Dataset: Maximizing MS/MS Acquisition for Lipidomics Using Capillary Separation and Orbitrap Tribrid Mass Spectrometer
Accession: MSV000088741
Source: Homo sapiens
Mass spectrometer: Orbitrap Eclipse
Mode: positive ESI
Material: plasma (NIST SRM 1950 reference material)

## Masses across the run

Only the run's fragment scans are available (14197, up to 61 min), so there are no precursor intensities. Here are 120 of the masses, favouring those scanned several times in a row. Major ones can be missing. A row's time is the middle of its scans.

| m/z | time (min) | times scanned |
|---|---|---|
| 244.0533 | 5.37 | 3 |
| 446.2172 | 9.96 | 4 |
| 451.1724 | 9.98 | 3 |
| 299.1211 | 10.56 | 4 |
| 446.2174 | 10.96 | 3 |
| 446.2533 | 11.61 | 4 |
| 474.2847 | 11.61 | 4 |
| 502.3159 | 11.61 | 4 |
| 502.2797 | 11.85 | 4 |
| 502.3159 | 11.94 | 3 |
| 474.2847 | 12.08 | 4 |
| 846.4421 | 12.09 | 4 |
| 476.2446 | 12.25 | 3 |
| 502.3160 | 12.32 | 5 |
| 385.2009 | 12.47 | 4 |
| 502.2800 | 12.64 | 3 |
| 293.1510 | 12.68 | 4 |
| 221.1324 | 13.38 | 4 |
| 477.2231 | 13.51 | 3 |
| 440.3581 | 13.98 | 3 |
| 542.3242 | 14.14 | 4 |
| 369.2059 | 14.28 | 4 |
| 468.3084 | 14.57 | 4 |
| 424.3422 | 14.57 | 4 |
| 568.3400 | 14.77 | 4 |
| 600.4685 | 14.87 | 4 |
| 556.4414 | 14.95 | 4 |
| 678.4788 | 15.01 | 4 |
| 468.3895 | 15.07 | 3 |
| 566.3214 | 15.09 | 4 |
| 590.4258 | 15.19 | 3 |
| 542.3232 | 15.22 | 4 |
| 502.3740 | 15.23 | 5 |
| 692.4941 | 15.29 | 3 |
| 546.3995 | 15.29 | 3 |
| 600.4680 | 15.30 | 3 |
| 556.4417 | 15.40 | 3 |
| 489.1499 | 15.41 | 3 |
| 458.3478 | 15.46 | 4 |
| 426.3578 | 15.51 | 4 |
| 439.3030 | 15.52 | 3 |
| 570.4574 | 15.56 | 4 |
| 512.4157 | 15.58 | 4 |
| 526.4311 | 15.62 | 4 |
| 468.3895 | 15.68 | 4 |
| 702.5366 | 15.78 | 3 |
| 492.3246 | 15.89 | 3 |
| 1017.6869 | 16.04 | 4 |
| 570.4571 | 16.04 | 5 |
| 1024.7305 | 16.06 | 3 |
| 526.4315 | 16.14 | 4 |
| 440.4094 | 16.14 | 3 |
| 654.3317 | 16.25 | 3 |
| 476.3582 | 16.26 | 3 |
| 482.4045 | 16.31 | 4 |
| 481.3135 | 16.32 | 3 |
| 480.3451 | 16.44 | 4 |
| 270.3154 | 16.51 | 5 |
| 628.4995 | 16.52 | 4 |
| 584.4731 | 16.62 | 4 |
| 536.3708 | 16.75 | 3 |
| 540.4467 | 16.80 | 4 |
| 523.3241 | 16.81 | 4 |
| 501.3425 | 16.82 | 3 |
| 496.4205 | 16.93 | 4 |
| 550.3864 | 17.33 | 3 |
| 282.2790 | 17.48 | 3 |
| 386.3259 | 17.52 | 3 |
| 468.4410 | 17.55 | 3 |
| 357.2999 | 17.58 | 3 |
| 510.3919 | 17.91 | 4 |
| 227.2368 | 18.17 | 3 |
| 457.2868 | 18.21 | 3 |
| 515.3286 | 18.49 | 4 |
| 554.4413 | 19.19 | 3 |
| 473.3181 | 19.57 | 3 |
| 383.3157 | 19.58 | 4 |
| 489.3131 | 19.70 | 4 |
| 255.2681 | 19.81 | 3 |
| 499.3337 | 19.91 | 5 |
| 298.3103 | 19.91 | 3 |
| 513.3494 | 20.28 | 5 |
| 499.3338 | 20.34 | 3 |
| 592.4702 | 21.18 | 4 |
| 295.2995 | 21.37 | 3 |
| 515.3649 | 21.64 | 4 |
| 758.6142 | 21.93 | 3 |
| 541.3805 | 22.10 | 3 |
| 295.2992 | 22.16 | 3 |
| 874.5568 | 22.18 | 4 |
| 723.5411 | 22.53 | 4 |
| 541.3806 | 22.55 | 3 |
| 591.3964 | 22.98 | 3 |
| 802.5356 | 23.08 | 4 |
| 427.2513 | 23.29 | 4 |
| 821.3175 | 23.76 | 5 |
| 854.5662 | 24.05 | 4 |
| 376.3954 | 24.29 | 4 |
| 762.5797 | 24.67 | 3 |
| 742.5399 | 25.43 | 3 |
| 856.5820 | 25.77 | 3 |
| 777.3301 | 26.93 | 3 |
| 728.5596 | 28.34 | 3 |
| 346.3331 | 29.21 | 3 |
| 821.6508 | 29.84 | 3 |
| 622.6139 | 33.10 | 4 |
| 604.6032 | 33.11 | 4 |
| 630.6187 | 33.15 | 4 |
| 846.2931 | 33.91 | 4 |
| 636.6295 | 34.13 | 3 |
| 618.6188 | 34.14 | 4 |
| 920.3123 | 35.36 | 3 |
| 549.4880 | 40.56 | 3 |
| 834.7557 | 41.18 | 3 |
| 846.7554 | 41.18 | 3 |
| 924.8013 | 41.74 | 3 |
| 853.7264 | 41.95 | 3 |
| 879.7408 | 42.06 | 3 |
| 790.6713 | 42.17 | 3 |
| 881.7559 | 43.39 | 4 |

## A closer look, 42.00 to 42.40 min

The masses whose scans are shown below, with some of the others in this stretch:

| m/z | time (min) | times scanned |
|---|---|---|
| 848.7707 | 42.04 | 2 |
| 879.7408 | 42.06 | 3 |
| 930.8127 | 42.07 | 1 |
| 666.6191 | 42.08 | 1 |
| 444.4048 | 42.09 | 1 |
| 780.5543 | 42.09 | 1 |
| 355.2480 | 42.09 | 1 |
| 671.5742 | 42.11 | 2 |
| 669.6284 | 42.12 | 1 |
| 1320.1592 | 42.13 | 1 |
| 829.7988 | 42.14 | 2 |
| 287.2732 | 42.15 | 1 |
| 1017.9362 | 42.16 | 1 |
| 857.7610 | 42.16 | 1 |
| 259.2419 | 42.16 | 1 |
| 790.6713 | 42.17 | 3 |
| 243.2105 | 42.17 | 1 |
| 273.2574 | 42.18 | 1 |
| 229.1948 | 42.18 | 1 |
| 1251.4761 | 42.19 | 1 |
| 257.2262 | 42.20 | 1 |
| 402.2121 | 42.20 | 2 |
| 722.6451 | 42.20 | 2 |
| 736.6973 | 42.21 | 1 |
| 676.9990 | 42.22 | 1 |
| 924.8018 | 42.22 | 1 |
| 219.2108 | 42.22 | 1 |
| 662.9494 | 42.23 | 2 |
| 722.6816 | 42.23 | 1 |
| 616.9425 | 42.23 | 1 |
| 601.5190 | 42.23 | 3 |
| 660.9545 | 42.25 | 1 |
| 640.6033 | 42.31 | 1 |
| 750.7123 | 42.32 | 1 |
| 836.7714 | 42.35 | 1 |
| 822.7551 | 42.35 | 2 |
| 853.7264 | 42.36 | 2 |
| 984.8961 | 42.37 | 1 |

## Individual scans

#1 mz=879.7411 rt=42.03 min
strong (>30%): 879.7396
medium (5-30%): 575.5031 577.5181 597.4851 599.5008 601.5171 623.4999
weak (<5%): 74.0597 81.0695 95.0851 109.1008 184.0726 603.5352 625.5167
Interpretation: Ion C55H100NaO6+, likely [M+Na]+ of C55H100O6; structure open. Likely class: Glycerolipids.
Peak formulas, by exact mass: 81.0695 C6H9+ | 95.0851 C7H11+ | 109.1008 C8H13+ | 575.5031 C37H67O4+ | 577.5181 C37H69O4+ | 603.5352 C39H71O4+ | 623.4999 C39H68NaO4+ | 879.7396 precursor

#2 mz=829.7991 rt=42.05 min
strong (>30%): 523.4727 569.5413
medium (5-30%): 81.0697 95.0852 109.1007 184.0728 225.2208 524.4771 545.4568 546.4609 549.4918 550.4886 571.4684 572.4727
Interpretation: Low-mass fragments fit 109.1007 C8H13+, 95.0852 C7H11+, 81.0697 C6H9+.

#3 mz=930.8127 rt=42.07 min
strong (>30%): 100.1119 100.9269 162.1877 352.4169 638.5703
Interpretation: Tentative composition C58H108NO7+.
Peak formulas, by exact mass: 638.5703 C39H76NO5+

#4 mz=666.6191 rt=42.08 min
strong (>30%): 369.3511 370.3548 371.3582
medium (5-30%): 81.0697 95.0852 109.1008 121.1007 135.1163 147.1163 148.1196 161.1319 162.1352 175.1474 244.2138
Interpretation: Ion formula C45H80NO2+; adduct and structure open.

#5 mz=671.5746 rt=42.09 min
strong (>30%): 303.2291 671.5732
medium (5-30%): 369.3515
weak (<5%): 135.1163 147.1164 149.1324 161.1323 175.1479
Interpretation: A weak lead: CE 18:2, C45H76O2, [M+Na]+.
Peak formulas, by exact mass: 161.1323 C12H17+ | 303.2291 C18H32NaO2+ | 369.3515 C27H45+ | 671.5732 precursor

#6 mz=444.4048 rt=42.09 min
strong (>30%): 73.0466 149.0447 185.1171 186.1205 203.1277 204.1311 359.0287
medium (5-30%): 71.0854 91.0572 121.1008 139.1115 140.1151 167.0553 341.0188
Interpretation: Ion C26H54NO4+, likely [M+NH4]+ of C26H50O4; structure open. Much of the strong signal is not assigned to this ion.

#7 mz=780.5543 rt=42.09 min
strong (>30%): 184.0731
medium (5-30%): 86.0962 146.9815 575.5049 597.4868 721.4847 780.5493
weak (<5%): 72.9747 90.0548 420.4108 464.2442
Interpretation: Likely the lipid PC 36:5 (C44H78NO8P, [M+H]+).
Peak formulas, by exact mass: 86.0962 C5H12N+ | 184.0731 C5H15NO4P+ | 575.5049 C40H65NO+• | 597.4868 C39H65O4+ | 780.5493 precursor

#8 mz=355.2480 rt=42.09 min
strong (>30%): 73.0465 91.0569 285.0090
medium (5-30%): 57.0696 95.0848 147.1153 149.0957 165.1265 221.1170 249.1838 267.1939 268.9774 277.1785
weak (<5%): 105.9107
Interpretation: Reads as siloxane background ion.

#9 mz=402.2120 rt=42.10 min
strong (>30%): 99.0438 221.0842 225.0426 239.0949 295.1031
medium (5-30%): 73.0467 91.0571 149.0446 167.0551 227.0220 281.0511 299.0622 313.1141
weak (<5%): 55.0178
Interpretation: Reads as siloxane background ion.

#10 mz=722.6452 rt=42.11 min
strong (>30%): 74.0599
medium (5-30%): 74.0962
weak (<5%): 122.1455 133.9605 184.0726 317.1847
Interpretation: Tentative formulas, best first: C48H84NO3+ 0.58. Low-mass fragments fit 74.0962 C4H12N+, 74.0599 C3H8NO+.

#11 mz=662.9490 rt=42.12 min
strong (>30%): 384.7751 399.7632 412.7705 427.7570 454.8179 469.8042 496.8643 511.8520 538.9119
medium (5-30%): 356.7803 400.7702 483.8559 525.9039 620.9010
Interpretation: Reads as inorganic or metal-containing ion.

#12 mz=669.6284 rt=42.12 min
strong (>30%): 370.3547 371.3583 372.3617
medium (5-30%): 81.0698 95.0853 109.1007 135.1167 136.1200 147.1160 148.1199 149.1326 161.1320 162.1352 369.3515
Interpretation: Low-mass fragments fit 161.1320 C12H17+, 149.1326 C11H17+, 147.1160 C11H15+, 135.1167 C10H15+, 109.1007 C8H13+, 95.0853 C7H11+, 81.0698 C6H9+.

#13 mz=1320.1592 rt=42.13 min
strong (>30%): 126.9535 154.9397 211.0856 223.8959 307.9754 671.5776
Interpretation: Appears at about the same time as scan 5, and together they fit one molecule, C45H76O2, as [M+Na]+ there and [2M+Na]+ here. So this ion is probably C90H152NaO4+.

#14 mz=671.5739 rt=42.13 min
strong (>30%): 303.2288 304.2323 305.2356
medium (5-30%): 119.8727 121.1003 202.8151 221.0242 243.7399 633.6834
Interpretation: Ion formula C45H76NaO2+; adduct and structure open. A better scan would help confirm this. Much of the strong signal is not assigned to this ion.

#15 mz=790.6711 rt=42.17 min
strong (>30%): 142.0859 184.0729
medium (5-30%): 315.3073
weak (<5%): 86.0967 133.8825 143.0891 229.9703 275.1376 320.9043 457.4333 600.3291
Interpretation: [M+H]+ of PC O-37:0, C45H92NO7P (rule-based lipid annotation).
Peak formulas, by exact mass: 86.0967 C5H12N+ | 142.0859 C7H12NO2+ | 184.0729 C5H15NO4P+

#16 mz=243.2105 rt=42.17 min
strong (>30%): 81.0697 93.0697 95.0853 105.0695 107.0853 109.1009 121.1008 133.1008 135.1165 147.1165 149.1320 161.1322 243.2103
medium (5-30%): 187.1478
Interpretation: Ion formula C18H27+; adduct and structure open.
Peak formulas, by exact mass: 81.0697 C6H9+ | 93.0697 C7H9+ | 95.0853 C7H11+ | 105.0695 C8H9+ | 107.0853 C8H11+ | 109.1009 C8H13+ | 121.1008 C9H13+ | 133.1008 C10H13+ | 135.1165 C10H15+ | 147.1165 C11H15+ | 149.1320 C11H17+ | 161.1322 C12H17+ | 187.1478 C14H19+ | 243.2103 precursor

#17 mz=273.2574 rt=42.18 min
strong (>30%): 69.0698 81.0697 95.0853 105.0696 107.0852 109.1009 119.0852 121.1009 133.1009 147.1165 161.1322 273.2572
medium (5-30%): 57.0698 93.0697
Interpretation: Ion formula C20H33+; adduct and structure open.
Peak formulas, by exact mass: 57.0698 C4H9+ | 69.0698 C5H9+ | 81.0697 C6H9+ | 93.0697 C7H9+ | 95.0853 C7H11+ | 105.0696 C8H9+ | 107.0852 C8H11+ | 109.1009 C8H13+ | 119.0852 C9H11+ | 121.1009 C9H13+ | 133.1009 C10H13+ | 147.1165 C11H15+ | 161.1322 C12H17+ | 273.2572 precursor

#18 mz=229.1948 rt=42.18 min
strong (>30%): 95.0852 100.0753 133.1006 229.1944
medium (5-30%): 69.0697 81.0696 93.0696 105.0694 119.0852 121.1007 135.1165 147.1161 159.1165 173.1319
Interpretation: Tentative composition C17H25+.
Peak formulas, by exact mass: 69.0697 C5H9+ | 81.0696 C6H9+ | 93.0696 C7H9+ | 95.0852 C7H11+ | 105.0694 C8H9+ | 119.0852 C9H11+ | 121.1007 C9H13+ | 133.1006 C10H13+ | 135.1165 C10H15+ | 147.1161 C11H15+ | 159.1165 C12H15+ | 173.1319 C13H17+ | 229.1944 precursor

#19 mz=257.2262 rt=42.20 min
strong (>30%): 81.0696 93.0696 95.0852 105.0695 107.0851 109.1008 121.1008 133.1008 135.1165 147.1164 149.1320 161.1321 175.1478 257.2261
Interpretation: Ion formula C19H29+; adduct and structure open. Likely class: Steroids and steroid derivatives.
Peak formulas, by exact mass: 81.0696 C6H9+ | 93.0696 C7H9+ | 95.0852 C7H11+ | 105.0695 C8H9+ | 107.0851 C8H11+ | 109.1008 C8H13+ | 121.1008 C9H13+ | 133.1008 C10H13+ | 135.1165 C10H15+ | 147.1164 C11H15+ | 149.1320 C11H17+ | 161.1321 C12H17+ | 175.1478 C13H19+ | 257.2261 precursor
Chance of each structure: Androstane-3,17-diol, CC12CCC3C(CCC4CC(O)CCC43C)C1CCC2O as [M+H-2H2O]+, p=0.08 | CC12CCCC1C1CC=C3CC(O)CCC3(C)C1CC2 as [M+H-H2O]+, p=0.08 | CC12CCCC=C1CCC1C2CCC2(C)C(O)CCC12 as [M+H-H2O]+, p=0.08 | none of these, p=0.76

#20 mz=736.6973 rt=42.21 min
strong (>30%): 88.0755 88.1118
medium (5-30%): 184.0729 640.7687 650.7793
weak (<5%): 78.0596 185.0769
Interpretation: Tentative composition C50H90NO2+.

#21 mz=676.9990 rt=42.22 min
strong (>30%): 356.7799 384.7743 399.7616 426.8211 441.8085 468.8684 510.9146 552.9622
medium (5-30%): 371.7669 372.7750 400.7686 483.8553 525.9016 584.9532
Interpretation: Reads as inorganic or metal-containing ion.

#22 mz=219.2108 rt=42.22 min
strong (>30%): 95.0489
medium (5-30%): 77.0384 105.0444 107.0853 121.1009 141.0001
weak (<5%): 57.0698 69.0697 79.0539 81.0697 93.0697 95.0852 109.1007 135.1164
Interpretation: Tentative composition C16H27+. This spectrum alone may not be enough to confirm it. Much of the strong signal is not assigned to this ion.

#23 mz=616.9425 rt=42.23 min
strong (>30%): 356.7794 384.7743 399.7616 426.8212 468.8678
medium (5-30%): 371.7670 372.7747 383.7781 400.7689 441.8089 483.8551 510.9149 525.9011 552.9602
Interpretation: Reads as inorganic or metal-containing ion.

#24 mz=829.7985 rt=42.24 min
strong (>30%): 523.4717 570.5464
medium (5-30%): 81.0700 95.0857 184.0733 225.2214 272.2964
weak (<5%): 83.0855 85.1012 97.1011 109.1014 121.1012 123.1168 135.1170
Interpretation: Low-mass fragments fit 95.0857 C7H11+, 81.0700 C6H9+.

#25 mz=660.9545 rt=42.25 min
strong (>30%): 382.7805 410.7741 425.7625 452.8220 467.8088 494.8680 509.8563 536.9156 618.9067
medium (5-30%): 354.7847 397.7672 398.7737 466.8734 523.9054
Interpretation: Reads as inorganic or metal-containing ion.

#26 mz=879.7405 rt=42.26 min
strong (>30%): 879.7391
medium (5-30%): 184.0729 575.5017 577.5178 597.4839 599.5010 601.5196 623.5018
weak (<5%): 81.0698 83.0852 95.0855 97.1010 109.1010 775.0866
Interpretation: Low-mass fragments fit 109.1010 C8H13+, 97.1010 C7H13+, 95.0855 C7H11+, 83.0852 C6H11+, 81.0698 C6H9+.

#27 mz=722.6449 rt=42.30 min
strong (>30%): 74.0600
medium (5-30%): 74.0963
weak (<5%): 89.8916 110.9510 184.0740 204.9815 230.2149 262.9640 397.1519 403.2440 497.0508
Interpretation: Low-mass fragments fit 74.0963 C4H12N+, 74.0600 C3H8NO+.

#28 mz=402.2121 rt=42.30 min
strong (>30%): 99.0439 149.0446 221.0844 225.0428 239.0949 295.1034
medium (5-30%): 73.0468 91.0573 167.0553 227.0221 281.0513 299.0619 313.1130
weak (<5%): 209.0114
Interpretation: Reads as siloxane background ion.

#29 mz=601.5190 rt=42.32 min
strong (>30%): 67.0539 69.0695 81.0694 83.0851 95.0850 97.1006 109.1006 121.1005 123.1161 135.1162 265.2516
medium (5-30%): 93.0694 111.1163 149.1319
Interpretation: Ion formula C39H69O4+; adduct and structure open. Likely class: Glycerolipids.
Peak formulas, by exact mass: 67.0539 C5H7+ | 69.0695 C5H9+ | 81.0694 C6H9+ | 83.0851 C6H11+ | 93.0694 C7H9+ | 95.0850 C7H11+ | 97.1006 C7H13+ | 109.1006 C8H13+ | 111.1163 C8H15+ | 121.1005 C9H13+ | 123.1161 C9H15+ | 135.1162 C10H15+ | 149.1319 C11H17+ | 265.2516 C18H33O+

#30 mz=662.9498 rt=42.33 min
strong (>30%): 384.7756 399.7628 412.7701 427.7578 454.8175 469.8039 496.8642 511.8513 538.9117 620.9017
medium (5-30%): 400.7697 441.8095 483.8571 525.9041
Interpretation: Reads as inorganic or metal-containing ion.

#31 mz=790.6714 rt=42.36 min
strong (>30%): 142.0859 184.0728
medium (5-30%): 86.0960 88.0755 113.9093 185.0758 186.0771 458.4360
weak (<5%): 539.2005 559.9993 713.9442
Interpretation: Level 3: PC O-37:0 | C45H92NO7P | [M+H]+.
Peak formulas, by exact mass: 86.0960 C5H12N+ | 88.0755 C4H10NO+ | 142.0859 C7H12NO2+ | 184.0728 C5H15NO4P+

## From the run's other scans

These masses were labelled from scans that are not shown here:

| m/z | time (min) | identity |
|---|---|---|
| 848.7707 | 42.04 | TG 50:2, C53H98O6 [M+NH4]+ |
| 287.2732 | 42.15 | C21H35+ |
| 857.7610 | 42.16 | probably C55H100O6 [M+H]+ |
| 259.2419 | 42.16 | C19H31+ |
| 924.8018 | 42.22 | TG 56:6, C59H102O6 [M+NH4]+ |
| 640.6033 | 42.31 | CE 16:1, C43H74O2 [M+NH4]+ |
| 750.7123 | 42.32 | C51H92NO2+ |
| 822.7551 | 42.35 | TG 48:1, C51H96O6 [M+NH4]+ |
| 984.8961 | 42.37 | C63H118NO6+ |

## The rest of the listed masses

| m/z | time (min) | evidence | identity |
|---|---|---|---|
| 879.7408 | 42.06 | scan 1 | probably C55H100O6 [M+Na]+ |
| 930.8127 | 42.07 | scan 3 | tentatively C58H108NO7+ |
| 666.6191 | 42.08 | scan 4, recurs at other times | probably C45H80NO2+ (perhaps background, or a peak's tail) |
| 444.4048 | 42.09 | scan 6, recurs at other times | probably C26H50O4 [M+NH4]+ (the spectrum may be mixed) (perhaps background, or a peak's tail) |
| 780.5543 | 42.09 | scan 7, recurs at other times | likely PC 36:5, C44H78NO8P [M+H]+ (perhaps background, or a peak's tail) |
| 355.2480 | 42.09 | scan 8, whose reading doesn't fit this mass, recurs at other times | unknown (perhaps background, or a peak's tail) |
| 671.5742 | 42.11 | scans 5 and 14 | tentatively CE 18:2, C45H76O2 [M+Na]+ |
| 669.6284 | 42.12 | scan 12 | unknown |
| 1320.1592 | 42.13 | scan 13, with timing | probably [2M+Na]+ of the molecule that gives 671.5742 (tentatively CE 18:2) |
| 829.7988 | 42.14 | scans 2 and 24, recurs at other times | unknown (perhaps background, or a peak's tail) |
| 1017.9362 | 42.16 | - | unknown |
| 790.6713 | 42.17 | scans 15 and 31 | PC O-37:0, C45H92NO7P [M+H]+ |
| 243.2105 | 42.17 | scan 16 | C18H27+ |
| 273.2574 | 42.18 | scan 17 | C20H33+ |
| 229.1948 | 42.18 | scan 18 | tentatively C17H25+ |
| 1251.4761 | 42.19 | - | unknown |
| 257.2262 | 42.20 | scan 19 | C19H29+ |
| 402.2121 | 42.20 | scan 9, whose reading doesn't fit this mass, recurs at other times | unknown (perhaps background, or a peak's tail) |
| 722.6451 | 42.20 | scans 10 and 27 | unknown |
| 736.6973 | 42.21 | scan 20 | tentatively C50H90NO2+ |
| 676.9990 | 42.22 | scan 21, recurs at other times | probably an inorganic or metal-containing ion (perhaps background, or a peak's tail) |
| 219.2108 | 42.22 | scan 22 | tentatively C16H27+ (the spectrum may be mixed) |
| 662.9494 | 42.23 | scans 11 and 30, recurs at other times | probably an inorganic or metal-containing ion (perhaps background, or a peak's tail) |
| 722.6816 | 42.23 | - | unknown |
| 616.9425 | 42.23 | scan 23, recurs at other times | probably an inorganic or metal-containing ion (perhaps background, or a peak's tail) |
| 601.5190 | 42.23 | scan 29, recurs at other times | C39H69O4+ (perhaps background, or a peak's tail) |
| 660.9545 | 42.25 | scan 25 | probably an inorganic or metal-containing ion |
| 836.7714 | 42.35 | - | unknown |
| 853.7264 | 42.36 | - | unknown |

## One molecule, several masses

- At 42.11 min, 2 masses probably come from one molecule, tentatively CE 18:2 (C45H76O2): 671.5742 [M+Na]+ and 1320.1592 [2M+Na]+.